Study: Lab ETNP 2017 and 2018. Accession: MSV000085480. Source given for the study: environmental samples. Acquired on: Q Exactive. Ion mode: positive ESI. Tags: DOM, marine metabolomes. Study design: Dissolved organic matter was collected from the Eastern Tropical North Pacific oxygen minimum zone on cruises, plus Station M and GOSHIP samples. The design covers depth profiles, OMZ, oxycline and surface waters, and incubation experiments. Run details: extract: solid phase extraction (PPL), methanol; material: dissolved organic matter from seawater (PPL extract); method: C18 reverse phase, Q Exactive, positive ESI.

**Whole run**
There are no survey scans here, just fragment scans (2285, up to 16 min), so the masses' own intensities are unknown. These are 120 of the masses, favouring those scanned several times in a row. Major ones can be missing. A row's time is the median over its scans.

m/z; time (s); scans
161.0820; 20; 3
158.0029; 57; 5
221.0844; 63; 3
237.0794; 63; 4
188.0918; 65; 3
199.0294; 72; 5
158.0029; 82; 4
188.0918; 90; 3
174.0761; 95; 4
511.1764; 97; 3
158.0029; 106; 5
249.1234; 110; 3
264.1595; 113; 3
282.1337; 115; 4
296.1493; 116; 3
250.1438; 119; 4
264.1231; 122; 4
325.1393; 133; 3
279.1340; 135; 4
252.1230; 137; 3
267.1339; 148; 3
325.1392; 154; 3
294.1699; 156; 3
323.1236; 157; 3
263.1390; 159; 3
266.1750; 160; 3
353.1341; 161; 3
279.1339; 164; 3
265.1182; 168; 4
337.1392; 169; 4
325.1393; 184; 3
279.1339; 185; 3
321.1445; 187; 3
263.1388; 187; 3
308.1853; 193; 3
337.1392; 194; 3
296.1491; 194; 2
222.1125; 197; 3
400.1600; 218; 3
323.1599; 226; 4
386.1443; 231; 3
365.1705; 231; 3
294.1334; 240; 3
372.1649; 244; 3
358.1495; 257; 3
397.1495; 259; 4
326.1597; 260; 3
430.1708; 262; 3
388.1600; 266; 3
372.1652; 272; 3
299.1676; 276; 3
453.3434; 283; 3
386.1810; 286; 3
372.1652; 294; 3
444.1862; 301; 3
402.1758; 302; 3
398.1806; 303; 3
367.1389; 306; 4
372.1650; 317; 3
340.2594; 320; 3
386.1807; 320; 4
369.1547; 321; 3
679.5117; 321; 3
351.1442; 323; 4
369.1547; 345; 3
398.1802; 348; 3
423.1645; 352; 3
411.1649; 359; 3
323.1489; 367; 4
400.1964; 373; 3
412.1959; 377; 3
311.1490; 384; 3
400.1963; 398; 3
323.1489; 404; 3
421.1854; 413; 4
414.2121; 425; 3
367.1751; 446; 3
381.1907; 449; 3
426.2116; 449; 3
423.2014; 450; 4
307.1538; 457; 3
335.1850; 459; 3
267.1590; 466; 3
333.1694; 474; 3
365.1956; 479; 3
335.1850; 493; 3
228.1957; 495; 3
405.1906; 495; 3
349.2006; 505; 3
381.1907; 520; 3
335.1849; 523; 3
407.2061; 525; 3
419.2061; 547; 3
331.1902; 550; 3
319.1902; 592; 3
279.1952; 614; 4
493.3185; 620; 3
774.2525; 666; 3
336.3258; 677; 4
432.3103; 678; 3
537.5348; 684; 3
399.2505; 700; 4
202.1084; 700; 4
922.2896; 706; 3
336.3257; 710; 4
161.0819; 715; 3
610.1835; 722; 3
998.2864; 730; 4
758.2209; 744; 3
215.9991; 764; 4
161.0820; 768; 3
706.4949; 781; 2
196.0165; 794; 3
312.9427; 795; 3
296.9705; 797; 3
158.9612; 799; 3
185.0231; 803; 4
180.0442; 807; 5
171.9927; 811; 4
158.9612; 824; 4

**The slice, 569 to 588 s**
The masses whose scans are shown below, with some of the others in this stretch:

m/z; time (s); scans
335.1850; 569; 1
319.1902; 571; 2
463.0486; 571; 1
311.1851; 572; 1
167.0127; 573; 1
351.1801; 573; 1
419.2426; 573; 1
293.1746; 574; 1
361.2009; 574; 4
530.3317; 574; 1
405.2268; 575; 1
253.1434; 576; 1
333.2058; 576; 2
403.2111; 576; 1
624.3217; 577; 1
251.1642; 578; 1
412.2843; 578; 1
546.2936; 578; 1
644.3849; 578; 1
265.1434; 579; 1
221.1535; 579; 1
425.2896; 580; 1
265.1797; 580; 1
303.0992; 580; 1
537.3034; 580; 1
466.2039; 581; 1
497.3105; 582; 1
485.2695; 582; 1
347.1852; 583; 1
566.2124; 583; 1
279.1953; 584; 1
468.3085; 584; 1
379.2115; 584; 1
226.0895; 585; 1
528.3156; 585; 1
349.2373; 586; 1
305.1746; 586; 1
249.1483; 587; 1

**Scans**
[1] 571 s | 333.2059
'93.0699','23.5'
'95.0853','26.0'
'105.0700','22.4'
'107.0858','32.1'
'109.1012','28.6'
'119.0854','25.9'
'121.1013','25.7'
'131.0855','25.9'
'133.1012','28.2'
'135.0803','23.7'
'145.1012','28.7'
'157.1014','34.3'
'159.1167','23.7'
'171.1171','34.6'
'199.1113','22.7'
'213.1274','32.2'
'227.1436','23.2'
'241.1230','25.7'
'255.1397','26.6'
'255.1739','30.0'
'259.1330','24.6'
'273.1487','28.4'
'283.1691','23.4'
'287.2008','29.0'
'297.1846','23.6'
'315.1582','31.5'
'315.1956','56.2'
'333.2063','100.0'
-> The ion is C20H29O4+.
Peak assignments: m/z 93.0699 C7H9+ | m/z 95.0853 C7H11+ | m/z 105.0700 C8H9+ | m/z 107.0858 C8H11+ | m/z 109.1012 C8H13+ | m/z 119.0854 C9H11+ | m/z 121.1013 C9H13+ | m/z 131.0855 C10H11+ | m/z 133.1012 C10H13+ | m/z 135.0803 C9H11O+ | m/z 145.1012 C11H13+ | m/z 157.1014 C12H13+ | m/z 159.1167 C12H15+ | m/z 171.1171 C13H15+ | m/z 199.1113 C14H15O+ | m/z 213.1274 C15H17O+ | m/z 227.1436 C16H19O+ | m/z 255.1739 C18H23O+ loss of C2H6O3 | m/z 259.1330 C16H19O3+ loss of C4H10O | m/z 273.1487 C17H21O3+ loss of C3H8O | m/z 283.1691 C19H23O2+ | m/z 287.2008 C19H27O2+ loss of CH2O2 | m/z 297.1846 C20H25O2+ loss of 2 H2O | m/z 315.1956 C20H27O3+ loss of H2O | m/z 333.2063 C20H29O4+ precursor

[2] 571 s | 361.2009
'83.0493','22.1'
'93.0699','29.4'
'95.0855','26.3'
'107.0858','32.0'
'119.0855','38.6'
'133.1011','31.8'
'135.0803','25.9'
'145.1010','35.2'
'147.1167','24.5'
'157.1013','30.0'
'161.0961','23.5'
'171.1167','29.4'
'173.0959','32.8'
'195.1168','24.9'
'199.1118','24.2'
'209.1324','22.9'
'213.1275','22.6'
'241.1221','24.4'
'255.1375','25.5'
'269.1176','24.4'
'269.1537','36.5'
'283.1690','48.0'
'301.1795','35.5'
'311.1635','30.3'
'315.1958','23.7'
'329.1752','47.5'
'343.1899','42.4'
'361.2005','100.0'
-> The ion is C21H29O5+.
Peak assignments: m/z 83.0493 C5H7O+ | m/z 93.0699 C7H9+ | m/z 95.0855 C7H11+ | m/z 107.0858 C8H11+ | m/z 119.0855 C9H11+ | m/z 133.1011 C10H13+ | m/z 135.0803 C9H11O+ | m/z 145.1010 C11H13+ | m/z 147.1167 C11H15+ | m/z 157.1013 C12H13+ | m/z 161.0961 C11H13O+ | m/z 171.1167 C13H15+ | m/z 173.0959 C12H13O+ | m/z 195.1168 C15H15+ | m/z 199.1118 C14H15O+ | m/z 209.1324 C16H17+ | m/z 213.1275 C15H17O+ | m/z 241.1221 C16H17O2+ | m/z 255.1375 C17H19O2+ | m/z 269.1537 C18H21O2+ loss of C3H8O3 | m/z 283.1690 C19H23O2+ loss of C2H6O3 | m/z 301.1795 C19H25O3+ loss of C2H4O2 | m/z 311.1635 C20H23O3+ | m/z 315.1958 C20H27O3+ loss of CH2O2 | m/z 329.1752 C20H25O4+ loss of CH4O | m/z 343.1899 C21H27O4+ loss of H2O | m/z 361.2005 C21H29O5+ precursor

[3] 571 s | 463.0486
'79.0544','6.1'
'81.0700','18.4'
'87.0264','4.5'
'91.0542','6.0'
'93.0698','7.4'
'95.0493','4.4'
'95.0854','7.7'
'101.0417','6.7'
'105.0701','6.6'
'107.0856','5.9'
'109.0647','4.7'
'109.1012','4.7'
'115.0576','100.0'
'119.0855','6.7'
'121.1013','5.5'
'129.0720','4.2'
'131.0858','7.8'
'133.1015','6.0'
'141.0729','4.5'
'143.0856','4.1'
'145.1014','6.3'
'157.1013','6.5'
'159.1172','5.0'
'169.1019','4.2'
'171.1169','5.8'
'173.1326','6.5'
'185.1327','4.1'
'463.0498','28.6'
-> By mass alone: 173.1326 C13H17+, 171.1169 C13H15+, 157.1013 C12H13+, 145.1014 C11H13+, 133.1015 C10H13+, 131.0858 C10H11+, 121.1013 C9H13+, 119.0855 C9H11+, 107.0856 C8H11+, 105.0701 C8H9+, 95.0854 C7H11+, 93.0698 C7H9+, 91.0542 C7H7+, 81.0700 C6H9+, 79.0544 C6H7+. Formula candidates: C24H15O8S+ 0.24.

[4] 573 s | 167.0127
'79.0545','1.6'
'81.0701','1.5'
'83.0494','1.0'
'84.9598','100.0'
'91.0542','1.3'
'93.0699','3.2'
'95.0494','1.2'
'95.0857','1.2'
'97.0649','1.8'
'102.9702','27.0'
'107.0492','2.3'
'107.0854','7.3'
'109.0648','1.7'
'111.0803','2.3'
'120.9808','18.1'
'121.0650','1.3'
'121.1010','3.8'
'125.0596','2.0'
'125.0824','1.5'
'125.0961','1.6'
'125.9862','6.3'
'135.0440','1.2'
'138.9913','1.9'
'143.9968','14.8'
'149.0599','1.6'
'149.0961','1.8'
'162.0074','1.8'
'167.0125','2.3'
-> Reads as inorganic or metal-containing ion.

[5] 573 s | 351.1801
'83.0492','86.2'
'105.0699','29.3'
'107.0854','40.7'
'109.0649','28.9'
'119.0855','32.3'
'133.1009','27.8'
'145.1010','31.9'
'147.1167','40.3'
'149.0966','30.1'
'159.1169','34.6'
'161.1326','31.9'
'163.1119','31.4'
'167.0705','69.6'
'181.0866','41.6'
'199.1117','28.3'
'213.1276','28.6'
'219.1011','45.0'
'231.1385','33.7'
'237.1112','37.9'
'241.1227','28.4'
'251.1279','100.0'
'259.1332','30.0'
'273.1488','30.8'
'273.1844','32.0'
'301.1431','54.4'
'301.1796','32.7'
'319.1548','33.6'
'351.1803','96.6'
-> The ion is C19H27O6+.
Peak assignments: m/z 83.0492 C5H7O+ | m/z 105.0699 C8H9+ | m/z 107.0854 C8H11+ | m/z 109.0649 C7H9O+ | m/z 119.0855 C9H11+ | m/z 133.1009 C10H13+ | m/z 145.1010 C11H13+ | m/z 147.1167 C11H15+ | m/z 149.0966 C10H13O+ | m/z 159.1169 C12H15+ | m/z 161.1326 C12H17+ | m/z 163.1119 C11H15O+ | m/z 167.0705 C9H11O3+ | m/z 181.0866 C10H13O3+ | m/z 199.1117 C14H15O+ | m/z 213.1276 C15H17O+ | m/z 219.1011 C13H15O3+ | m/z 231.1385 C15H19O2+ | m/z 237.1112 C13H17O4+ | m/z 241.1227 C16H17O2+ | m/z 251.1279 C14H19O4+ | m/z 259.1332 C16H19O3+ loss of C3H8O3 | m/z 273.1488 C17H21O3+ loss of C2H6O3 | m/z 273.1844 C18H25O2+ loss of CH2O4 | m/z 301.1431 C18H21O4+ | m/z 319.1548 C18H23O5+ loss of CH4O | m/z 351.1803 C19H27O6+ precursor

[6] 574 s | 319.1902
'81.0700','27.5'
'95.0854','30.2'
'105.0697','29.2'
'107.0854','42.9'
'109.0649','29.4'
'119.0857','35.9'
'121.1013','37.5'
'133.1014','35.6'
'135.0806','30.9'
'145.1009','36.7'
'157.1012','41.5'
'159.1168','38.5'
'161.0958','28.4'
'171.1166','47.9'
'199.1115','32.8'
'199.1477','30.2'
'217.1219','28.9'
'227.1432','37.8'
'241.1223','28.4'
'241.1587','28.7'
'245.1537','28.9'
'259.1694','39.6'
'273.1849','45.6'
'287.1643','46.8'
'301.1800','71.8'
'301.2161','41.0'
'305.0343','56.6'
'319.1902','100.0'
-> The ion is C19H27O4+.
Peak assignments: m/z 81.0700 C6H9+ | m/z 95.0854 C7H11+ | m/z 105.0697 C8H9+ | m/z 107.0854 C8H11+ | m/z 109.0649 C7H9O+ | m/z 119.0857 C9H11+ | m/z 121.1013 C9H13+ | m/z 133.1014 C10H13+ | m/z 135.0806 C9H11O+ | m/z 145.1009 C11H13+ | m/z 157.1012 C12H13+ | m/z 159.1168 C12H15+ | m/z 161.0958 C11H13O+ | m/z 171.1166 C13H15+ | m/z 199.1115 C14H15O+ | m/z 199.1477 C15H19+ | m/z 217.1219 C14H17O2+ | m/z 227.1432 C16H19O+ loss of C3H8O3 | m/z 241.1223 C16H17O2+ | m/z 241.1587 C17H21O+ loss of C2H6O3 | m/z 245.1537 C16H21O2+ loss of C3H6O2 | m/z 259.1694 C17H23O2+ loss of C2H4O2 | m/z 273.1849 C18H25O2+ loss of CH2O2 | m/z 287.1643 C18H23O3+ loss of CH4O | m/z 301.1800 C19H25O3+ loss of H2O | m/z 319.1902 C19H27O4+ precursor

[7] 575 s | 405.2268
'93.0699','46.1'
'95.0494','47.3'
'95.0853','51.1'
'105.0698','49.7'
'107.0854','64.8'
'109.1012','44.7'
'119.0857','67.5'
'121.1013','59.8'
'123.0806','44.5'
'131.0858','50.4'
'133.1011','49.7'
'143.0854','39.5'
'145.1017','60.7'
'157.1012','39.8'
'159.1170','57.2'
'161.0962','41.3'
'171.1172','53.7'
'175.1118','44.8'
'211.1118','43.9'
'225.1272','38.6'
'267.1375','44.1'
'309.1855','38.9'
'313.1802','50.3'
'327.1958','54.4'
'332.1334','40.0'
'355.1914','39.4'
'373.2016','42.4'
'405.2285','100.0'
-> Ion C23H33O6+, likely [M+H]+ of C23H32O6; structure open.
Peak assignments: m/z 93.0699 C7H9+ | m/z 95.0494 C6H7O+ | m/z 95.0853 C7H11+ | m/z 105.0698 C8H9+ | m/z 107.0854 C8H11+ | m/z 109.1012 C8H13+ | m/z 119.0857 C9H11+ | m/z 121.1013 C9H13+ | m/z 123.0806 C8H11O+ | m/z 131.0858 C10H11+ | m/z 133.1011 C10H13+ | m/z 143.0854 C11H11+ | m/z 145.1017 C11H13+ | m/z 157.1012 C12H13+ | m/z 159.1170 C12H15+ | m/z 161.0962 C11H13O+ | m/z 171.1172 C13H15+ | m/z 175.1118 C12H15O+ | m/z 211.1118 C15H15O+ | m/z 225.1272 C16H17O+ | m/z 309.1855 C21H25O2+ | m/z 313.1802 C20H25O3+ loss of C3H8O3 | m/z 327.1958 C21H27O3+ loss of C2H6O3 | m/z 373.2016 C22H29O5+ loss of CH4O | m/z 405.2285 C23H33O6+ precursor

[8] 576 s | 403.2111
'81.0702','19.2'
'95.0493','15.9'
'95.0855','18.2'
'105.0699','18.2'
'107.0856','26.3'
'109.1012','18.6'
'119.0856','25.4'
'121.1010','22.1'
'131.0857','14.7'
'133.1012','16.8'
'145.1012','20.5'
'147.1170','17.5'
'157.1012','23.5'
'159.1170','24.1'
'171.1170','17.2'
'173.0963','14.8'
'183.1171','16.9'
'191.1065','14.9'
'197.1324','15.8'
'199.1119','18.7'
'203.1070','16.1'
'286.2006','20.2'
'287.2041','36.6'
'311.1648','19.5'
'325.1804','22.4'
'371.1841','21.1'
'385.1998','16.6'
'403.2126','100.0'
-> The ion is C23H31O6+.
Peak assignments: m/z 81.0702 C6H9+ | m/z 95.0493 C6H7O+ | m/z 95.0855 C7H11+ | m/z 105.0699 C8H9+ | m/z 107.0856 C8H11+ | m/z 109.1012 C8H13+ | m/z 119.0856 C9H11+ | m/z 121.1010 C9H13+ | m/z 131.0857 C10H11+ | m/z 133.1012 C10H13+ | m/z 145.1012 C11H13+ | m/z 147.1170 C11H15+ | m/z 157.1012 C12H13+ | m/z 159.1170 C12H15+ | m/z 171.1170 C13H15+ | m/z 173.0963 C12H13O+ | m/z 183.1171 C14H15+ | m/z 191.1065 C12H15O2+ | m/z 197.1324 C15H17+ | m/z 199.1119 C14H15O+ | m/z 203.1070 C13H15O2+ | m/z 311.1648 C20H23O3+ loss of C3H8O3 | m/z 325.1804 C21H25O3+ loss of C2H6O3 | m/z 371.1841 C22H27O5+ loss of CH4O | m/z 385.1998 C23H29O5+ loss of H2O | m/z 403.2126 C23H31O6+ precursor

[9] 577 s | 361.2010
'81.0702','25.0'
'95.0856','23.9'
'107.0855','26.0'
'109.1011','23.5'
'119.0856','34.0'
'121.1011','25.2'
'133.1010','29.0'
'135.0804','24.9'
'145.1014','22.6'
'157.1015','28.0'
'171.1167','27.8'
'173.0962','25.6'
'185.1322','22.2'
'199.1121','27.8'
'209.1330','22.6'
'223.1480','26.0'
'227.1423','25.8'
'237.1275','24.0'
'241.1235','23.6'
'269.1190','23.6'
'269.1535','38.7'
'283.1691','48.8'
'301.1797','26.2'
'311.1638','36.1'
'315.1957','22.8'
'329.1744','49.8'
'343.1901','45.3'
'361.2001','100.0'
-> The ion is C21H29O5+.
Peak assignments: m/z 81.0702 C6H9+ | m/z 95.0856 C7H11+ | m/z 107.0855 C8H11+ | m/z 109.1011 C8H13+ | m/z 119.0856 C9H11+ | m/z 121.1011 C9H13+ | m/z 133.1010 C10H13+ | m/z 135.0804 C9H11O+ | m/z 145.1014 C11H13+ | m/z 157.1015 C12H13+ | m/z 171.1167 C13H15+ | m/z 173.0962 C12H13O+ | m/z 185.1322 C14H17+ | m/z 199.1121 C14H15O+ | m/z 209.1330 C16H17+ | m/z 223.1480 C17H19+ | m/z 227.1423 C16H19O+ | m/z 269.1535 C18H21O2+ loss of C3H8O3 | m/z 283.1691 C19H23O2+ loss of C2H6O3 | m/z 301.1797 C19H25O3+ loss of C2H4O2 | m/z 311.1638 C20H23O3+ | m/z 315.1957 C20H27O3+ loss of CH2O2 | m/z 329.1744 C20H25O4+ loss of CH4O | m/z 343.1901 C21H27O4+ loss of H2O | m/z 361.2001 C21H29O5+ precursor

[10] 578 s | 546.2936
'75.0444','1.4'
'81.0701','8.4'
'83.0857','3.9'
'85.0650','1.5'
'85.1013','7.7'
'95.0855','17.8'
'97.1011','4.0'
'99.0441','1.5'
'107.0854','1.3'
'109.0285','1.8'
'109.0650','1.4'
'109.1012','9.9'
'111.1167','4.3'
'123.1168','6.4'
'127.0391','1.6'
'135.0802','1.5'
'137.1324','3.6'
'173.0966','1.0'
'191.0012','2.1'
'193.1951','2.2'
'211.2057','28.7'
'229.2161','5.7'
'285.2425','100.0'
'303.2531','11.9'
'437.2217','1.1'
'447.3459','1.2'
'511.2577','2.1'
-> A weak lead: SQMG 14:0, C23H44O11S, [M+NH4]+.
Peak assignments: m/z 81.0701 C6H9+ | m/z 85.1013 C6H13+ | m/z 95.0855 C7H11+ | m/z 109.1012 C8H13+ | m/z 111.1167 C8H15+ | m/z 123.1168 C9H15+ | m/z 211.2057 C14H27O+ | m/z 229.2161 C14H29O2+ | m/z 285.2425 C17H33O3+ | m/z 303.2531 C17H35O4+

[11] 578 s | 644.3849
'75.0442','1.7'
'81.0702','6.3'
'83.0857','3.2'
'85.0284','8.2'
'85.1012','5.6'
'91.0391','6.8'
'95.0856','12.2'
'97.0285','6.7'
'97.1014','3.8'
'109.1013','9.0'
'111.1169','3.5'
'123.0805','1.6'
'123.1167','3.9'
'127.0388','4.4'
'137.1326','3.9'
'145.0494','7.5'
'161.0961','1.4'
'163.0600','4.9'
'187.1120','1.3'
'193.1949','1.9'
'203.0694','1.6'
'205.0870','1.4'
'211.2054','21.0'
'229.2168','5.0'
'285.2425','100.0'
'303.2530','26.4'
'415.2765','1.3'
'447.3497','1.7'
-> Best ion formula, uncertain: C29H58NO14+.
Peak assignments: m/z 81.0702 C6H9+ | m/z 85.0284 C4H5O2+ | m/z 85.1012 C6H13+ | m/z 91.0391 C3H7O3+ | m/z 95.0856 C7H11+ | m/z 97.0285 C5H5O2+ | m/z 109.1013 C8H13+ | m/z 127.0388 C6H7O3+ | m/z 145.0494 C6H9O4+ | m/z 163.0600 C6H11O5+ | m/z 211.2054 C14H27O+ | m/z 229.2168 C14H29O2+ | m/z 285.2425 C17H33O3+ | m/z 303.2530 C17H35O4+

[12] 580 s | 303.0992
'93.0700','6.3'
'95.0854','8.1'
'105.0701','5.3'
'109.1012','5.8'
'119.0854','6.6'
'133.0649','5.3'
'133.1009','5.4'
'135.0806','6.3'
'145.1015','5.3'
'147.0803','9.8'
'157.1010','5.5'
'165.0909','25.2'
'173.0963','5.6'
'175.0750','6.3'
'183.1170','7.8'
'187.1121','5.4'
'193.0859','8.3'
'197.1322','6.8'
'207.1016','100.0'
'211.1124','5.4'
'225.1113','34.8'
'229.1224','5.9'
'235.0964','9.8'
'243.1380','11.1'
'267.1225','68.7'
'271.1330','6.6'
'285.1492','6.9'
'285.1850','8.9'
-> Ion C15H20KO4+, likely [M+K]+ of C15H20O4; structure open. This scan alone may not settle the call.
Peak assignments: m/z 93.0700 C7H9+ | m/z 95.0854 C7H11+ | m/z 105.0701 C8H9+ | m/z 109.1012 C8H13+ | m/z 119.0854 C9H11+ | m/z 133.0649 C9H9O+ | m/z 133.1009 C10H13+ | m/z 135.0806 C9H11O+ | m/z 145.1015 C11H13+ | m/z 147.0803 C10H11O+ | m/z 157.1010 C12H13+ | m/z 165.0909 C10H13O2+ | m/z 173.0963 C12H13O+ | m/z 175.0750 C11H11O2+ | m/z 183.1170 C14H15+ | m/z 187.1121 C13H15O+ | m/z 193.0859 C11H13O3+ | m/z 207.1016 C12H15O3+ loss of C3H5KO | m/z 211.1124 C15H15O+ | m/z 225.1113 C12H17O4+ loss of C3H3K | m/z 229.1224 C15H17O2+ | m/z 235.0964 C13H15O4+ loss of C2H5K

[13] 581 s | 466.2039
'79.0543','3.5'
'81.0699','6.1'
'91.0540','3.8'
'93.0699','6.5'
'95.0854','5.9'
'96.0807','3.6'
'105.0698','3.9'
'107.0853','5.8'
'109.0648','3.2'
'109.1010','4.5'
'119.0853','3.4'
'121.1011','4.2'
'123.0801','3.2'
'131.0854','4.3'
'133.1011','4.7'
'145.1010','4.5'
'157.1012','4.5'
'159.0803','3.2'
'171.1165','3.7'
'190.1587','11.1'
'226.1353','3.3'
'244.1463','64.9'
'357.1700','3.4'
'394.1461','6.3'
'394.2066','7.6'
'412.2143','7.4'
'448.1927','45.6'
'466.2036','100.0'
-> Neutral losses: H2O to 448.1927. By mass alone: 171.1165 C13H15+, 157.1012 C12H13+, 145.1010 C11H13+, 133.1011 C10H13+, 131.0854 C10H11+, 121.1011 C9H13+, 119.0853 C9H11+, 109.1010 C8H13+, 107.0853 C8H11+, 105.0698 C8H9+, 96.0807 C6H10N+, 95.0854 C7H11+, 93.0699 C7H9+, 91.0540 C7H7+, 81.0699 C6H9+, 79.0543 C6H7+.

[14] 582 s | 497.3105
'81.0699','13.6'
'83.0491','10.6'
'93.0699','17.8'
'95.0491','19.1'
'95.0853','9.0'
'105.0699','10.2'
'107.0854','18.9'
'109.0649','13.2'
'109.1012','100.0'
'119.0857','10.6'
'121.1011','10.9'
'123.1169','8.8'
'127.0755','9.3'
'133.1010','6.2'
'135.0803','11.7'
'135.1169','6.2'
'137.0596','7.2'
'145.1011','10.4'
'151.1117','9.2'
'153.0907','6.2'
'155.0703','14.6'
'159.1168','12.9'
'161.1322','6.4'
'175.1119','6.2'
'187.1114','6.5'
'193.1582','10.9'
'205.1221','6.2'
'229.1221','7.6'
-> Ion C27H45O8+, likely [M+H]+ of C27H44O8; structure open.
Peak assignments: m/z 81.0699 C6H9+ | m/z 83.0491 C5H7O+ | m/z 93.0699 C7H9+ | m/z 95.0491 C6H7O+ | m/z 95.0853 C7H11+ | m/z 105.0699 C8H9+ | m/z 107.0854 C8H11+ | m/z 109.0649 C7H9O+ | m/z 109.1012 C8H13+ | m/z 119.0857 C9H11+ | m/z 121.1011 C9H13+ | m/z 123.1169 C9H15+ | m/z 127.0755 C7H11O2+ | m/z 133.1010 C10H13+ | m/z 135.0803 C9H11O+ | m/z 135.1169 C10H15+ | m/z 137.0596 C8H9O2+ | m/z 145.1011 C11H13+ | m/z 151.1117 C10H15O+ | m/z 153.0907 C9H13O2+ | m/z 155.0703 C8H11O3+ | m/z 159.1168 C12H15+ | m/z 161.1322 C12H17+ | m/z 175.1119 C12H15O+ | m/z 187.1114 C13H15O+ | m/z 193.1582 C13H21O+ | m/z 205.1221 C13H17O2+ | m/z 229.1221 C15H17O2+

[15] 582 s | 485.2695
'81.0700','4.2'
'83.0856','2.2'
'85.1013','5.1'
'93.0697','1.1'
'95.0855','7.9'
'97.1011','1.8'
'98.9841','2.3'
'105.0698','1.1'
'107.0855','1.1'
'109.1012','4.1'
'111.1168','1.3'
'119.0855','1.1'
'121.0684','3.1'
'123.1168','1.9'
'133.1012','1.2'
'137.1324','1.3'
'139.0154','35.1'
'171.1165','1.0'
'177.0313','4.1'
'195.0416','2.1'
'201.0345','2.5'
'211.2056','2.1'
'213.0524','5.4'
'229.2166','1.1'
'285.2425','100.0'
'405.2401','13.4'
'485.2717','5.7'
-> By mass alone: 95.0855 C7H11+, 85.1013 C6H13+.

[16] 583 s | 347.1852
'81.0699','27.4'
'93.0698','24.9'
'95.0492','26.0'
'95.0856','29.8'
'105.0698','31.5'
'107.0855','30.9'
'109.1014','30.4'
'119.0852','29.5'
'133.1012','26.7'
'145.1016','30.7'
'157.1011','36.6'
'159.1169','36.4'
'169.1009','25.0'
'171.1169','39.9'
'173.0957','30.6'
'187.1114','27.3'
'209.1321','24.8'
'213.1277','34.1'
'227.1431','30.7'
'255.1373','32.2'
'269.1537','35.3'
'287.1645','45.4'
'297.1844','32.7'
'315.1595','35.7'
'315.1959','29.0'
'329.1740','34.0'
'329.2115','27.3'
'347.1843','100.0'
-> The ion is C20H27O5+.
Peak assignments: m/z 81.0699 C6H9+ | m/z 93.0698 C7H9+ | m/z 95.0492 C6H7O+ | m/z 95.0856 C7H11+ | m/z 105.0698 C8H9+ | m/z 107.0855 C8H11+ | m/z 109.1014 C8H13+ | m/z 119.0852 C9H11+ | m/z 133.1012 C10H13+ | m/z 145.1016 C11H13+ | m/z 157.1011 C12H13+ | m/z 159.1169 C12H15+ | m/z 169.1009 C13H13+ | m/z 171.1169 C13H15+ | m/z 173.0957 C12H13O+ | m/z 187.1114 C13H15O+ | m/z 209.1321 C16H17+ | m/z 213.1277 C15H17O+ | m/z 227.1431 C16H19O+ | m/z 255.1373 C17H19O2+ loss of C3H8O3 | m/z 269.1537 C18H21O2+ loss of C2H6O3 | m/z 287.1645 C18H23O3+ loss of C2H4O2 | m/z 315.1595 C19H23O4+ loss of CH4O | m/z 329.1740 C20H25O4+ loss of H2O | m/z 347.1843 C20H27O5+ precursor

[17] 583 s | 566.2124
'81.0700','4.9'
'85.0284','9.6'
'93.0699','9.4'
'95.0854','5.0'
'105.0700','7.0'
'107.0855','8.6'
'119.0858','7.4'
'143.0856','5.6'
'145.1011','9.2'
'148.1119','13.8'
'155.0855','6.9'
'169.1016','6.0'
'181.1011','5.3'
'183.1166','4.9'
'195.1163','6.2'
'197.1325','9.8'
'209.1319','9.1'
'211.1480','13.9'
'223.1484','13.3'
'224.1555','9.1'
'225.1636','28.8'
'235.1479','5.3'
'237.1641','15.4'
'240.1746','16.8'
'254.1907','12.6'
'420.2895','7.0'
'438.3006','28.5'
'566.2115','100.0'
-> By mass alone: 169.1016 C13H13+, 155.0855 C12H11+, 148.1119 C10H14N+, 145.1011 C11H13+, 143.0856 C11H11+, 119.0858 C9H11+, 107.0855 C8H11+, 105.0700 C8H9+, 95.0854 C7H11+, 93.0699 C7H9+, 85.0284 C4H5O2+, 81.0700 C6H9+.

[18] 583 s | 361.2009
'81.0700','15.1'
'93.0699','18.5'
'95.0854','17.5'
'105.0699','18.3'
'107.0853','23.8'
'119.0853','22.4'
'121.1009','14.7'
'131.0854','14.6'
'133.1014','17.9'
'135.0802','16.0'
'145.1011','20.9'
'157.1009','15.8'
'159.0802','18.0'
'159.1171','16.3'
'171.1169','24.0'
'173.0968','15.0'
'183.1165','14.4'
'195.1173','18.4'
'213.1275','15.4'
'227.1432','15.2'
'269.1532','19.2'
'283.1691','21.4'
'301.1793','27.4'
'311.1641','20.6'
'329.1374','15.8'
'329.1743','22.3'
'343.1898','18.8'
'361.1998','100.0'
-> The ion is C21H29O5+.
Peak assignments: m/z 81.0700 C6H9+ | m/z 93.0699 C7H9+ | m/z 95.0854 C7H11+ | m/z 105.0699 C8H9+ | m/z 107.0853 C8H11+ | m/z 119.0853 C9H11+ | m/z 121.1009 C9H13+ | m/z 131.0854 C10H11+ | m/z 133.1014 C10H13+ | m/z 135.0802 C9H11O+ | m/z 145.1011 C11H13+ | m/z 157.1009 C12H13+ | m/z 159.0802 C11H11O+ | m/z 159.1171 C12H15+ | m/z 171.1169 C13H15+ | m/z 173.0968 C12H13O+ | m/z 183.1165 C14H15+ | m/z 195.1173 C15H15+ | m/z 213.1275 C15H17O+ | m/z 227.1432 C16H19O+ | m/z 269.1532 C18H21O2+ loss of C3H8O3 | m/z 283.1691 C19H23O2+ loss of C2H6O3 | m/z 301.1793 C19H25O3+ loss of C2H4O2 | m/z 311.1641 C20H23O3+ | m/z 329.1743 C20H25O4+ loss of CH4O | m/z 343.1898 C21H27O4+ loss of H2O | m/z 361.1998 C21H29O5+ precursor

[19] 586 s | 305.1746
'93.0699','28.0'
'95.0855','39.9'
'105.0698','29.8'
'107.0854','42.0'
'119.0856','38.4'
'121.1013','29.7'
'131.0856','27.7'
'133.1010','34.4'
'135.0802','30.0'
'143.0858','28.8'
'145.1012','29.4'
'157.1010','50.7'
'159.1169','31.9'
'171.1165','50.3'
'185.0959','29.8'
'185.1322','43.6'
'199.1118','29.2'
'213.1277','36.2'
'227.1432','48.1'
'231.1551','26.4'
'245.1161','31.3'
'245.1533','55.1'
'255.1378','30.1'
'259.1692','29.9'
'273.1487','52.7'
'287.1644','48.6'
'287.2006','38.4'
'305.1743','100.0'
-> The ion is C18H25O4+.
Peak assignments: m/z 93.0699 C7H9+ | m/z 95.0855 C7H11+ | m/z 105.0698 C8H9+ | m/z 107.0854 C8H11+ | m/z 119.0856 C9H11+ | m/z 121.1013 C9H13+ | m/z 131.0856 C10H11+ | m/z 133.1010 C10H13+ | m/z 135.0802 C9H11O+ | m/z 143.0858 C11H11+ | m/z 145.1012 C11H13+ | m/z 157.1010 C12H13+ | m/z 159.1169 C12H15+ | m/z 171.1165 C13H15+ | m/z 185.0959 C13H13O+ | m/z 185.1322 C14H17+ | m/z 199.1118 C14H15O+ | m/z 213.1277 C15H17O+ loss of C3H8O3 | m/z 227.1432 C16H19O+ loss of C2H6O3 | m/z 245.1533 C16H21O2+ loss of C2H4O2 | m/z 255.1378 C17H19O2+ | m/z 259.1692 C17H23O2+ loss of CH2O2 | m/z 273.1487 C17H21O3+ loss of CH4O | m/z 287.1644 C18H23O3+ loss of H2O | m/z 305.1743 C18H25O4+ precursor

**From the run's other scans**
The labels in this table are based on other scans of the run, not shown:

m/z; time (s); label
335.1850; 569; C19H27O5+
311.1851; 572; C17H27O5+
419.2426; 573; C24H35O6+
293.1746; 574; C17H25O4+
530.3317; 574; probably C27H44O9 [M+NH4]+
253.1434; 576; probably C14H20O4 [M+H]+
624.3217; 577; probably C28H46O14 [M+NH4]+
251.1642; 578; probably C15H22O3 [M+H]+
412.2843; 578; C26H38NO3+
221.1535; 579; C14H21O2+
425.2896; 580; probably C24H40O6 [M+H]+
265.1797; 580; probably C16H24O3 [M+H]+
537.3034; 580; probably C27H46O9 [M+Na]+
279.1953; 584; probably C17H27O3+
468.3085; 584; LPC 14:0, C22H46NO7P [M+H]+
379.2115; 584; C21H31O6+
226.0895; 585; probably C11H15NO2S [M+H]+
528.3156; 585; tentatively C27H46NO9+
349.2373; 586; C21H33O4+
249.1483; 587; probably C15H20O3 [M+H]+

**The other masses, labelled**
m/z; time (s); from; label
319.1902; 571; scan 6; C19H27O4+
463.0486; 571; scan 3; unknown
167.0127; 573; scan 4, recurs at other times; probably an inorganic or metal-containing ion (perhaps background, or a peak's tail)
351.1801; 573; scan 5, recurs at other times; C19H27O6+ (perhaps background, or a peak's tail)
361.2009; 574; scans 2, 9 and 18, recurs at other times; C21H29O5+ (perhaps background, or a peak's tail)
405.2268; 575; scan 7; probably C23H32O6 [M+H]+
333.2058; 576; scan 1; C20H29O4+
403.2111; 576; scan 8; C23H31O6+
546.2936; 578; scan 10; tentatively SQMG 14:0, C23H44O11S [M+NH4]+
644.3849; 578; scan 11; tentatively C29H58NO14+
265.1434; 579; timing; probably [M+H]+ of the molecule that gives 303.0992 (C15H20O4)
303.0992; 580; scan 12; probably C15H20O4 [M+K]+
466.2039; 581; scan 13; unknown
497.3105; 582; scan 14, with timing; probably [M+H-H2O]+ of the molecule that gives 537.3034 (C27H46O9)
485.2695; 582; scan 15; unknown
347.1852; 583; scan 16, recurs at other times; C20H27O5+ (perhaps background, or a peak's tail)
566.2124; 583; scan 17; unknown
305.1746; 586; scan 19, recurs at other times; C18H25O4+ (perhaps background, or a peak's tail)

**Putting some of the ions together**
- At 580 s, 2 masses probably come from one molecule, C15H20O4: 303.0992 [M+K]+ and 265.1434 [M+H]+.
- At 580 s, 2 masses probably come from one molecule, C27H46O9: 537.3034 [M+Na]+ and 497.3105 [M+H-H2O]+.